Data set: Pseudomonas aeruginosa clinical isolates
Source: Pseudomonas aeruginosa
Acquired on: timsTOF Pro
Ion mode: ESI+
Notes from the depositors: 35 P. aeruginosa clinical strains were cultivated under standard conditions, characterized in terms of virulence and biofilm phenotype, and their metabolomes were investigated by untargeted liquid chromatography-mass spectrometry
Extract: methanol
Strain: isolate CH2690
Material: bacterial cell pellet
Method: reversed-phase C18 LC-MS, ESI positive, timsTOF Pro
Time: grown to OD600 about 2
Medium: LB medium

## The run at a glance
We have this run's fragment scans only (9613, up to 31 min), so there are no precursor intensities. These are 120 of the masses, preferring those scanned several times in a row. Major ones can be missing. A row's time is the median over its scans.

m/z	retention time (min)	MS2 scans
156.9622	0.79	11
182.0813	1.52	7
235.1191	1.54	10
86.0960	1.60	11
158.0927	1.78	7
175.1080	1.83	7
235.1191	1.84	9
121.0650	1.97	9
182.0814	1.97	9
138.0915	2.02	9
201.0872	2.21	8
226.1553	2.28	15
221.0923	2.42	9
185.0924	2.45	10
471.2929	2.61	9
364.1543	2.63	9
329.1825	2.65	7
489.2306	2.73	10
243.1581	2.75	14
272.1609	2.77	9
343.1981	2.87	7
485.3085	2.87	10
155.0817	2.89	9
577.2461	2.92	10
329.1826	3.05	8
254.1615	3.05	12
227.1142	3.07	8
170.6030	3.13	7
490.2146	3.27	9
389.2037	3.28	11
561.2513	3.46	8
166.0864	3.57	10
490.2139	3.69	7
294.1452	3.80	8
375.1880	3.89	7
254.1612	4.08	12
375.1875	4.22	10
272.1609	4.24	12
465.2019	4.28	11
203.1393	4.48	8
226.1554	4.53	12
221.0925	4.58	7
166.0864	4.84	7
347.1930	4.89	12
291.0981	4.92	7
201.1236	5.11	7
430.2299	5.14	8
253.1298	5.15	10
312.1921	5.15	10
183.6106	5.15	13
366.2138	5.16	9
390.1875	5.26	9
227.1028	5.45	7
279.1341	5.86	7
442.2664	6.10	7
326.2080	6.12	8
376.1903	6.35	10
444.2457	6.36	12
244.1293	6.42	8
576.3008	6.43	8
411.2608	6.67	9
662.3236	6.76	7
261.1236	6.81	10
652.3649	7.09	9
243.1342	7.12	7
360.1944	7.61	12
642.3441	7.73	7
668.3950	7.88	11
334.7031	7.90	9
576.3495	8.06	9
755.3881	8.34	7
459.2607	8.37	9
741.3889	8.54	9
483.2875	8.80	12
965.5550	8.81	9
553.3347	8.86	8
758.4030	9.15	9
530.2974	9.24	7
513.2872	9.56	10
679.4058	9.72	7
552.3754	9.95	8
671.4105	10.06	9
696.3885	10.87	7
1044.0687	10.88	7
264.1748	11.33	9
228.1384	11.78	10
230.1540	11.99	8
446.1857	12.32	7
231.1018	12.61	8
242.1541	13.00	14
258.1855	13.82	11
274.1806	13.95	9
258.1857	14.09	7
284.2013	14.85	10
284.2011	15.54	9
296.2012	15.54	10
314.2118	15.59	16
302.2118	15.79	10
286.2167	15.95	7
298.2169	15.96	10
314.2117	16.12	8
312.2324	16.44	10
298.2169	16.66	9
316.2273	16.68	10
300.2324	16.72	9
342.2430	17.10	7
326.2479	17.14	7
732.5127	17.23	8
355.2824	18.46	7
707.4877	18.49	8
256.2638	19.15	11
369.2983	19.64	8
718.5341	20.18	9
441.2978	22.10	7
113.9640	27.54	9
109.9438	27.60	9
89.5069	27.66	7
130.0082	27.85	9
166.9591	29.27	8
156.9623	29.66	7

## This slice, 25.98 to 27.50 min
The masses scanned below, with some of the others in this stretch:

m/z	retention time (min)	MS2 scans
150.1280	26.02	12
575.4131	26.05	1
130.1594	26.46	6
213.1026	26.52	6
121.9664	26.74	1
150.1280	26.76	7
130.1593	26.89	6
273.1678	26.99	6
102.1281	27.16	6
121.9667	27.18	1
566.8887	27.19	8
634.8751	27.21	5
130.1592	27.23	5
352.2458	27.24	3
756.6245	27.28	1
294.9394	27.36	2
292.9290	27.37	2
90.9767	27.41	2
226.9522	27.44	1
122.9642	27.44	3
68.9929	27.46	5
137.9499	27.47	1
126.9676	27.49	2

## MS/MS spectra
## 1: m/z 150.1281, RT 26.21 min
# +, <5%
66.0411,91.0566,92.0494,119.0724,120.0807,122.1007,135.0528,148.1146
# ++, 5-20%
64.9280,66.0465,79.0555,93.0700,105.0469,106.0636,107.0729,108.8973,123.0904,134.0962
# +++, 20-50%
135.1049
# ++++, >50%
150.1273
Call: Ion formula C10H16N+; adduct and structure open. (p = 0.93).
Fragment ions:
- 92.0494 C6H6N+ (loss of C4H10)
- 93.0700 C7H9+ (loss of C3H7N)
- 107.0729 C7H9N+•
- 120.0807 C8H10N+ (loss of C2H6)
- 134.0962 C9H12N+ (loss of CH4)
- 135.1049 C9H13N+•
- 150.1273 C10H16N+ (precursor)

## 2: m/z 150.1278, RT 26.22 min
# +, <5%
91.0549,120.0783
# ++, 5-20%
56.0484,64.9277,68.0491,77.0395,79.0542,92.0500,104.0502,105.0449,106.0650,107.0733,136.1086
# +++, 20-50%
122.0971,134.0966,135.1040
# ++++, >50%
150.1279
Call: Ion formula C10H16N+; adduct and structure open. (p = 1.00).
Fragment ions:
- 68.0491 C4H6N+ (loss of C6H10)
- 77.0395 C6H5+ (loss of C4H11N)
- 79.0542 C6H7+ (loss of C4H9N)
- 91.0549 C7H7+ (loss of C3H9N)
- 92.0500 C6H6N+ (loss of C4H10)
- 106.0650 C7H8N+ (loss of C3H8)
- 107.0733 C7H9N+•
- 122.0971 C8H12N+ (loss of C2H4)
- 134.0966 C9H12N+ (loss of CH4)
- 135.1040 C9H13N+•
- 150.1279 C10H16N+ (precursor)

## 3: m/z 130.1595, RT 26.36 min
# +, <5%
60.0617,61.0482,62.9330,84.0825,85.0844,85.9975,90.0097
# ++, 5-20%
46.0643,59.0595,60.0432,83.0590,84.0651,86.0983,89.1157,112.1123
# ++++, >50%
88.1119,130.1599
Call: Ion formula C8H20N+; adduct and structure open. (p = 0.99). Likely class: Organonitrogen compounds.
Fragment ions:
- 46.0643 C2H8N+ (loss of C6H12)
- 88.1119 C5H14N+ (loss of C3H6)
- 130.1599 C8H20N+ (precursor)

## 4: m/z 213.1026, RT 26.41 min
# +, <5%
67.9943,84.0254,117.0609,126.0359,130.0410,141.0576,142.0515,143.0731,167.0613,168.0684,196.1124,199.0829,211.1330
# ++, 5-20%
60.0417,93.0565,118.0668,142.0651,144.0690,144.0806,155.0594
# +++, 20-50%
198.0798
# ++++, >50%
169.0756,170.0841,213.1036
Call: C13H12N2O, seen as [M+H]+. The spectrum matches Harmine, COc1ccc2c(c1)[nH]c1c(C)nccc12 (MSI level 2). A positional isomer or stereoisomer could give the same spectrum. Belongs to Harmala alkaloids.
Fragment ions:
- 142.0651 C10H8N+ (loss of C3H5NO)
- 144.0806 C10H10N+ (loss of C3H3NO)
- 169.0756 C11H9N2+ (loss of C2H4O)
- 170.0841 C11H10N2+•
- 198.0798 C12H10N2O+•
- 213.1036 C13H13N2O+ (precursor)

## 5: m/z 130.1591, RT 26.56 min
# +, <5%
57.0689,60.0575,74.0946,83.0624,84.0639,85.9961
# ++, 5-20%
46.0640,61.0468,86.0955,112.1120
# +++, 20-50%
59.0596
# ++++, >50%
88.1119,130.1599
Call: Ion formula C8H20N+; adduct and structure open. (p = 0.99). Likely class: Organonitrogen compounds.
Fragment ions:
- 88.1119 C5H14N+ (loss of C3H6)
- 130.1599 C8H20N+ (precursor)

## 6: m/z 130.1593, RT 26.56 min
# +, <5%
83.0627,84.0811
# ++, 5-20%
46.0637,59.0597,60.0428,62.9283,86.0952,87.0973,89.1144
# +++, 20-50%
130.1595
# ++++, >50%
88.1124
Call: Ion formula C8H20N+; adduct and structure open. (p = 0.99). Likely class: Organonitrogen compounds.
Fragment ions:
- 88.1124 C5H14N+ (loss of C3H6)
- 130.1595 C8H20N+ (precursor)

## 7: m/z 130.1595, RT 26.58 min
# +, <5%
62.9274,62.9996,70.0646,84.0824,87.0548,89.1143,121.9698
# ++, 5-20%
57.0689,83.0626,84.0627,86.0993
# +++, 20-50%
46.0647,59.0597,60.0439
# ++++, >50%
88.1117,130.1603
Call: Ion formula C8H20N+; adduct and structure open. (p = 0.99). Likely class: Organonitrogen compounds.
Fragment ions:
- 46.0647 C2H8N+ (loss of C6H12)
- 57.0689 C4H9+ (loss of C4H11N)
- 88.1117 C5H14N+ (loss of C3H6)
- 130.1603 C8H20N+ (precursor)

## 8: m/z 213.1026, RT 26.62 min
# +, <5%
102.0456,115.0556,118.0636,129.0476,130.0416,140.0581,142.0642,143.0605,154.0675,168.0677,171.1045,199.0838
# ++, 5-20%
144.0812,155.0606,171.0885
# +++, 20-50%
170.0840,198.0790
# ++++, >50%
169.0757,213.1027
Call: Harmine, C13H12N2O, [M+H]+, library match (level 2). SMILES COc1ccc2c(c1)[nH]c1c(C)nccc12 Isomers are not excluded. Compound class: Alkaloids and derivatives / Harmala alkaloids.
Fragment ions:
- 144.0812 C10H10N+ (loss of C3H3NO)
- 155.0606 C10H7N2+ (loss of C3H6O)
- 169.0757 C11H9N2+ (loss of C2H4O)
- 170.0840 C11H10N2+•
- 198.0790 C12H10N2O+•
- 213.1027 C13H13N2O+ (precursor)

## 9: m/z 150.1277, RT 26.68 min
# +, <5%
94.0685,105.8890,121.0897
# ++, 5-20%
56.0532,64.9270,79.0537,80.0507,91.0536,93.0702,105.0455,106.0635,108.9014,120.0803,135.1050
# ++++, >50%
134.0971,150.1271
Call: Ion formula C10H16N+; adduct and structure open. (p = 0.99).
Fragment ions:
- 79.0537 C6H7+ (loss of C4H9N)
- 91.0536 C7H7+ (loss of C3H9N)
- 93.0702 C7H9+ (loss of C3H7N)
- 120.0803 C8H10N+ (loss of C2H6)
- 134.0971 C9H12N+ (loss of CH4)
- 135.1050 C9H13N+•
- 150.1271 C10H16N+ (precursor)

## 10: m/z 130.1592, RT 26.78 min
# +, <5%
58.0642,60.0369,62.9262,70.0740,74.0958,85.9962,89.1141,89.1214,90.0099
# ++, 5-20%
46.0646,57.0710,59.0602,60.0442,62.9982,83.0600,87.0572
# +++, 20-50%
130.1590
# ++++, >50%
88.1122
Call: Ion formula C8H20N+; adduct and structure open. (p = 0.99). Likely class: Organonitrogen compounds.
Fragment ions:
- 46.0646 C2H8N+ (loss of C6H12)
- 74.0958 C4H12N+ (loss of C4H8)
- 88.1122 C5H14N+ (loss of C3H6)
- 130.1590 C8H20N+ (precursor)

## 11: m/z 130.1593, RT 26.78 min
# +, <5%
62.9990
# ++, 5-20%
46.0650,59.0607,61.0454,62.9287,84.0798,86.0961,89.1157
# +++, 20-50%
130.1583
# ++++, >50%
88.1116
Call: Ion formula C8H20N+; adduct and structure open. (p = 1.00). Likely class: Organonitrogen compounds.
Fragment ions:
- 46.0650 C2H8N+ (loss of C6H12)
- 86.0961 C5H12N+ (loss of C3H8)
- 88.1116 C5H14N+ (loss of C3H6)
- 130.1583 C8H20N+ (precursor)

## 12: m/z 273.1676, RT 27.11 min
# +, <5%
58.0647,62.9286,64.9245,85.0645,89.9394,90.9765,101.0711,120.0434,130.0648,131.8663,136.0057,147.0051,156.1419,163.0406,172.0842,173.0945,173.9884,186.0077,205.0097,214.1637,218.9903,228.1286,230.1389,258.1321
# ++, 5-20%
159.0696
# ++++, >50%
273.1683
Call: By mass alone: 101.0711 C4H9N2O+, 58.0647 C3H8N+.

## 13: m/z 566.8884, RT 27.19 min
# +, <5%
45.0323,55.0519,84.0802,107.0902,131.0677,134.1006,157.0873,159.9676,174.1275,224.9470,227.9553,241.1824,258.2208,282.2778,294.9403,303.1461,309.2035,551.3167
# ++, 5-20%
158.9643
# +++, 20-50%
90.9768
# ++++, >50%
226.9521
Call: Likely salt cluster ion. (p = 0.80)

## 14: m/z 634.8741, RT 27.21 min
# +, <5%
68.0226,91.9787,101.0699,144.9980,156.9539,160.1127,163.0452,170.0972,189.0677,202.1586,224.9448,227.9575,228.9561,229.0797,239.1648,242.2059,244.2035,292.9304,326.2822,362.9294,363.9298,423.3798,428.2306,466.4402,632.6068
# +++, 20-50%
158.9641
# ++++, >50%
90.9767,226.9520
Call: Likely salt cluster ion. (p = 0.80)

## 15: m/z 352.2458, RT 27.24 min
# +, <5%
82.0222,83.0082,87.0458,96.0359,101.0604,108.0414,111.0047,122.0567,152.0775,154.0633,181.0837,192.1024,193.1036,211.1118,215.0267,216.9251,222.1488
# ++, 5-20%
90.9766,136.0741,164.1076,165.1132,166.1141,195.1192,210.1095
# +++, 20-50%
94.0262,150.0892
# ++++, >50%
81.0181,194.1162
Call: Likely formula C18H35NO4 ([M+Na]+, ion C18H35NNaO4+). (p = 0.75).
Fragment ions:
- 94.0262 C3H5NNaO+
- 136.0741 C6H11NNaO+
- 150.0892 C7H13NNaO+
- 164.1076 C10H14NO+
- 165.1132 C7H17O4+
- 194.1162 C9H17NNaO2+
- 210.1095 C9H17NNaO3+
Candidates for C18H35NO4 [M+Na]+, with the chance of each:
- CCCCCCCCC1OOC(CCCCCCCC(N)=O)O1 (in silico) 19%
- not listed 81%

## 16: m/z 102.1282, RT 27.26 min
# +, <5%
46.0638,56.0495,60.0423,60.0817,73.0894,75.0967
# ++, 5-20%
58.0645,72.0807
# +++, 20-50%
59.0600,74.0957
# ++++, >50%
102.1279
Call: [M+H]+ of C6H15N, probably Triethylamine, CCN(CC)CC. (p = 0.73). Likely class: Organonitrogen compounds.
Fragment ions:
- 58.0645 C3H8N+ (loss of C3H8)
- 60.0817 C3H10N+ (loss of C3H6)
- 72.0807 C4H10N+ (loss of C2H6)
- 74.0957 C4H12N+ (loss of C2H4)
- 102.1279 C6H16N+ (precursor)
Candidates for C6H15N [M+H]+, with the chance of each:
- Triethylamine, CCN(CC)CC 73%
- not listed 27%

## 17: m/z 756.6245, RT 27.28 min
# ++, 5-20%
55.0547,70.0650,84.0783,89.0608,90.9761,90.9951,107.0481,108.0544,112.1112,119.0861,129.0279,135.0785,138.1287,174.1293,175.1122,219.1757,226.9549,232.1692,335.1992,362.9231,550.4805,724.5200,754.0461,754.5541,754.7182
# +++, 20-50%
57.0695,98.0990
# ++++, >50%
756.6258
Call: By mass alone: 119.0861 C9H11+, 70.0650 C4H8N+, 57.0695 C4H9+, 55.0547 C4H7+. Possible markers: 70.0650 (proline immonium).

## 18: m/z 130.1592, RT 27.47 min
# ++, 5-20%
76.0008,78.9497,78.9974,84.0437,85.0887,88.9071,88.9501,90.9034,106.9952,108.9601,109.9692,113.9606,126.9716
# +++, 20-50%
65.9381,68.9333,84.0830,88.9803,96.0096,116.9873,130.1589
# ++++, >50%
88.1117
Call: Ion formula C8H20N+; adduct and structure open. Some main peaks are unassigned, so the spectrum may be mixed.

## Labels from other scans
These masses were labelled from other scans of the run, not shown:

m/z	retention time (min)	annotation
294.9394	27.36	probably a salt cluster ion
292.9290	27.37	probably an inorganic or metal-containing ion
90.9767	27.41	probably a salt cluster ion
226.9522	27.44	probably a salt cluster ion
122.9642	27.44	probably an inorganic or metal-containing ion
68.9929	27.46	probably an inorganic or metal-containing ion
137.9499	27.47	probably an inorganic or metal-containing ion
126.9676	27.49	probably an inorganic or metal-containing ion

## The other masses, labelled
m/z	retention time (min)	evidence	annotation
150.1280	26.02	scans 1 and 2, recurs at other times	C10H16N+ (perhaps background, or a peak's tail)
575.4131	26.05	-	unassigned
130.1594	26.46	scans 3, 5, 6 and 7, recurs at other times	C8H20N+ (perhaps background, or a peak's tail)
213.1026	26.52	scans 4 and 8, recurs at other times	putatively Harmine, C13H12N2O [M+H]+ (perhaps background, or a peak's tail)
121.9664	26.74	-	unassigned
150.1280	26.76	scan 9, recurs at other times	C10H16N+ (perhaps background, or a peak's tail)
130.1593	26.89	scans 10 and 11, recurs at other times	C8H20N+ (perhaps background, or a peak's tail)
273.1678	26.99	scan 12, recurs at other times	unassigned (perhaps background, or a peak's tail)
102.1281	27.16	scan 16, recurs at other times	likely Triethylamine, C6H15N [M+H]+, usually a lab contaminant (perhaps background, or a peak's tail)
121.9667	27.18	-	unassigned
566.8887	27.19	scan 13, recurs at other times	probably a salt cluster ion (perhaps background, or a peak's tail)
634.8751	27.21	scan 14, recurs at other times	probably a salt cluster ion (perhaps background, or a peak's tail)
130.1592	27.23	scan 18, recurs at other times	probably C8H20N+ (the spectrum may be mixed) (perhaps background, or a peak's tail)
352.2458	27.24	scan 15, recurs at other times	probably C18H35NO4 [M+Na]+ (perhaps background, or a peak's tail)
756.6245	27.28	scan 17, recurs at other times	unassigned (perhaps background, or a peak's tail)